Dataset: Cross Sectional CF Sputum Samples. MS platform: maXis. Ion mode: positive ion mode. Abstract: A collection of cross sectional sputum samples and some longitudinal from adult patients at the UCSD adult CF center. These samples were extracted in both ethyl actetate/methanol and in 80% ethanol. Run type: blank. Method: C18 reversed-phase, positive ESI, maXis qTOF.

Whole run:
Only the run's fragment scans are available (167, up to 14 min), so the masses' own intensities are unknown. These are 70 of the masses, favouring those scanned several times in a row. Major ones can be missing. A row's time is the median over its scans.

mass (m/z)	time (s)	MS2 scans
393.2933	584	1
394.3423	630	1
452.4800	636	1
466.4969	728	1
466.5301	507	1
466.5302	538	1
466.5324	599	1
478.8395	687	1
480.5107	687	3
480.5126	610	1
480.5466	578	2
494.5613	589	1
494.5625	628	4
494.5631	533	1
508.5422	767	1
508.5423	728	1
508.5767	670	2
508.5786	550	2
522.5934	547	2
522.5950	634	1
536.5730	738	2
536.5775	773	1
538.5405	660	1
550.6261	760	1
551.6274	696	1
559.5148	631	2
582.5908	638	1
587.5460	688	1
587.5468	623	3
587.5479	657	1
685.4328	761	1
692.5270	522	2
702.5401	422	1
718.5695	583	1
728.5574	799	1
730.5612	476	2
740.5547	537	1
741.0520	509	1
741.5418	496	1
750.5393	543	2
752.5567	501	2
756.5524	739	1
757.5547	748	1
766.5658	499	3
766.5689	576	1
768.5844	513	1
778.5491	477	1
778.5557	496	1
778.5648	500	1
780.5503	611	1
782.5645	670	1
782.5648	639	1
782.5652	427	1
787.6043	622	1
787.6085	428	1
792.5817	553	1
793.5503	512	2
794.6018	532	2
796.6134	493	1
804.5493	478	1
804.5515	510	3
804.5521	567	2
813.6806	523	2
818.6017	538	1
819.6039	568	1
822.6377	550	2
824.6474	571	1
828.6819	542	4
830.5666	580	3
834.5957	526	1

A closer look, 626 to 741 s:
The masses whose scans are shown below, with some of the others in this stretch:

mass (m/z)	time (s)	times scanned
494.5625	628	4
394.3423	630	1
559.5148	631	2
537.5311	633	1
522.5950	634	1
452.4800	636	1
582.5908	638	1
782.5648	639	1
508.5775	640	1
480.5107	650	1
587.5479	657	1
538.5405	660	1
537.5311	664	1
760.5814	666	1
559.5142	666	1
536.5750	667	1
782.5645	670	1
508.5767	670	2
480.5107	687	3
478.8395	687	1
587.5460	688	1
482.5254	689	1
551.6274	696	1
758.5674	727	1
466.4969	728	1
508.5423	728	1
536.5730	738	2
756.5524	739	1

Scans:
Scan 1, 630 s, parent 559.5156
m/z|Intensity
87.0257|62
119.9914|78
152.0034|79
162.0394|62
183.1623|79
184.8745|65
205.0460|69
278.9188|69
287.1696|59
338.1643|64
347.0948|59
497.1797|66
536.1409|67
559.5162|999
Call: Ion formula probably C34H68N2NaO2+. Another ion of the same compound would help confirm this.

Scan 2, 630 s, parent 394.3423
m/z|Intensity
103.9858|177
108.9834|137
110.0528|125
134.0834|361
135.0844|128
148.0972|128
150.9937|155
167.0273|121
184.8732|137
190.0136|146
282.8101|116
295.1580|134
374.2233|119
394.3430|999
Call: Formula: undetermined. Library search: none.

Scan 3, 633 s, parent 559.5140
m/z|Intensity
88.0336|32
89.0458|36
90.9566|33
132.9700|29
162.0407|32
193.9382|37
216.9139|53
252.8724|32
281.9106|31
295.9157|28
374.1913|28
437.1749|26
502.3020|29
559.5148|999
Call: Ion formula probably C34H68N2NaO2+. Another ion of the same compound would help confirm this.

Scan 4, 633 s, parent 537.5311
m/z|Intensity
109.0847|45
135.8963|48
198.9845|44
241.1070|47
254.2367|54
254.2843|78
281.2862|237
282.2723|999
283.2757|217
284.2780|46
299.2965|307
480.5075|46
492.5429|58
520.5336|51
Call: Ion formula probably C34H69N2O2+. This scan alone may not settle the call.

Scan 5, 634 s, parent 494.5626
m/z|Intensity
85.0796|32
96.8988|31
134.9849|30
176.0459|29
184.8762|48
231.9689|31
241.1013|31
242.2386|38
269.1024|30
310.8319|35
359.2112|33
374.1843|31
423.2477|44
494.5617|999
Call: Ion formula probably C34H72N+. This scan alone may not settle the call.

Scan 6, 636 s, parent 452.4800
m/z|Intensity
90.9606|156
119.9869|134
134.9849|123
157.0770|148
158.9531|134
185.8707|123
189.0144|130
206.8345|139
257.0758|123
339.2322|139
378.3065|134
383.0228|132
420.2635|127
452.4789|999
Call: Ion formula probably C30H62NO+. This scan alone may not settle the call. Much of the strong signal is not assigned to this ion.

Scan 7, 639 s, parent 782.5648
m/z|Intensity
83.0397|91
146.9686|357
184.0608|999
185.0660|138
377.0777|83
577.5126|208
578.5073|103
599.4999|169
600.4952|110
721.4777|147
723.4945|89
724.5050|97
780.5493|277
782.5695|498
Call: A weak lead: PC 36:4, C44H80NO8P, [M+H]+. This scan alone may not settle the call.
Peak assignments: 599.4999 C39H67O4+ loss of C5H14NO4P; 723.4945 C41H72O8P+ loss of C3H9N; 782.5695 C44H81NO8P+ precursor

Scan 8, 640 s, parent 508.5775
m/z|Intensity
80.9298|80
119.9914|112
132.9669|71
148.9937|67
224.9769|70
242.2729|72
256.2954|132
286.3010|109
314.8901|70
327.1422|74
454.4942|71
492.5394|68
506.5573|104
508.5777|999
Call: Ion formula probably C35H74N+. This scan alone may not settle the call.

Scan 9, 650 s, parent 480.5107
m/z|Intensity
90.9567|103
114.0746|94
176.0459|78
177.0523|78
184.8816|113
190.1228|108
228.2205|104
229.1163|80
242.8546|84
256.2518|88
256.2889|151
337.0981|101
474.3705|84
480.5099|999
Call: Ion formula probably C32H66NO+. This scan alone may not settle the call.

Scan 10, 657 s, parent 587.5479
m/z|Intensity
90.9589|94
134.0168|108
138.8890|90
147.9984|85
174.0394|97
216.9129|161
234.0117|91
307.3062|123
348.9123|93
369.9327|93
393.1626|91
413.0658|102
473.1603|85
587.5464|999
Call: Ion formula probably C36H72N2NaO2+. Another ion of the same compound would help confirm this.

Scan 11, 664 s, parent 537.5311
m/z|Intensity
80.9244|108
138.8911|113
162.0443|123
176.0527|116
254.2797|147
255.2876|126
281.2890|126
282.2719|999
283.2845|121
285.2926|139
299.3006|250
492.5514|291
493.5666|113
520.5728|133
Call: Ion formula probably C34H69N2O2+. This scan alone may not settle the call. Much of the strong signal is not assigned to this ion.

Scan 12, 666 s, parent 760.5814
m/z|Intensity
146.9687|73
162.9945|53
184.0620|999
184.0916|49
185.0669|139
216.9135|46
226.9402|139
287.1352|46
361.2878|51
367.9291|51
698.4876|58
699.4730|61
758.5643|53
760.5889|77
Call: Ion formula C42H83NO8P+; adduct and structure open. This scan alone may not settle the call.

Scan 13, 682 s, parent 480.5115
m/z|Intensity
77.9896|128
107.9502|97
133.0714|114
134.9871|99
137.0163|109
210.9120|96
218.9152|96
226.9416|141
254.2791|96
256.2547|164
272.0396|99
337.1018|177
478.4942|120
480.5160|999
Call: Ion formula probably C32H66NO+. This scan alone may not settle the call.

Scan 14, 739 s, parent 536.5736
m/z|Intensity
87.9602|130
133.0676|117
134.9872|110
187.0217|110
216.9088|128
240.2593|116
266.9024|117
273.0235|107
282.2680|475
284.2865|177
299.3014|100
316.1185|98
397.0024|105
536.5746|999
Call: Ion formula probably C36H74NO+. This scan alone may not settle the call. Much of the strong signal is not assigned to this ion.

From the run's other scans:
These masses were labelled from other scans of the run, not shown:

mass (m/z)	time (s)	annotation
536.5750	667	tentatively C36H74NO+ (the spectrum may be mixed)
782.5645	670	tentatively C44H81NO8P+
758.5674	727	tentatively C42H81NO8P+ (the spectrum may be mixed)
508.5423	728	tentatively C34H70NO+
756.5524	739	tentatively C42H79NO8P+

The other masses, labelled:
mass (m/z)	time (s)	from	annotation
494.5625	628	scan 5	tentatively C34H72N+
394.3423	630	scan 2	unassigned
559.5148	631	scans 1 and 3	tentatively C34H68N2NaO2+
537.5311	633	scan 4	tentatively C34H69N2O2+
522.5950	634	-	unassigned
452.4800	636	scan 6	tentatively C30H62NO+ (the spectrum may be mixed)
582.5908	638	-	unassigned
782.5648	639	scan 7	tentatively PC 36:4, C44H80NO8P [M+H]+
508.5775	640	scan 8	tentatively C35H74N+
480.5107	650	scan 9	tentatively C32H66NO+
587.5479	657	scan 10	tentatively C36H72N2NaO2+
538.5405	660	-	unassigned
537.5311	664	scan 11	tentatively C34H69N2O2+ (the spectrum may be mixed)
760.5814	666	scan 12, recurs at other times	probably C42H83NO8P+ (perhaps background, or a peak's tail)
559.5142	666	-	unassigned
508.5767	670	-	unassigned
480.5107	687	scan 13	tentatively C32H66NO+
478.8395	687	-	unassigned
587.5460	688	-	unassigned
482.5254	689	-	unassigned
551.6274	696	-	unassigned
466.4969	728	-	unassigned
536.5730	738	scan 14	tentatively C36H74NO+ (the spectrum may be mixed)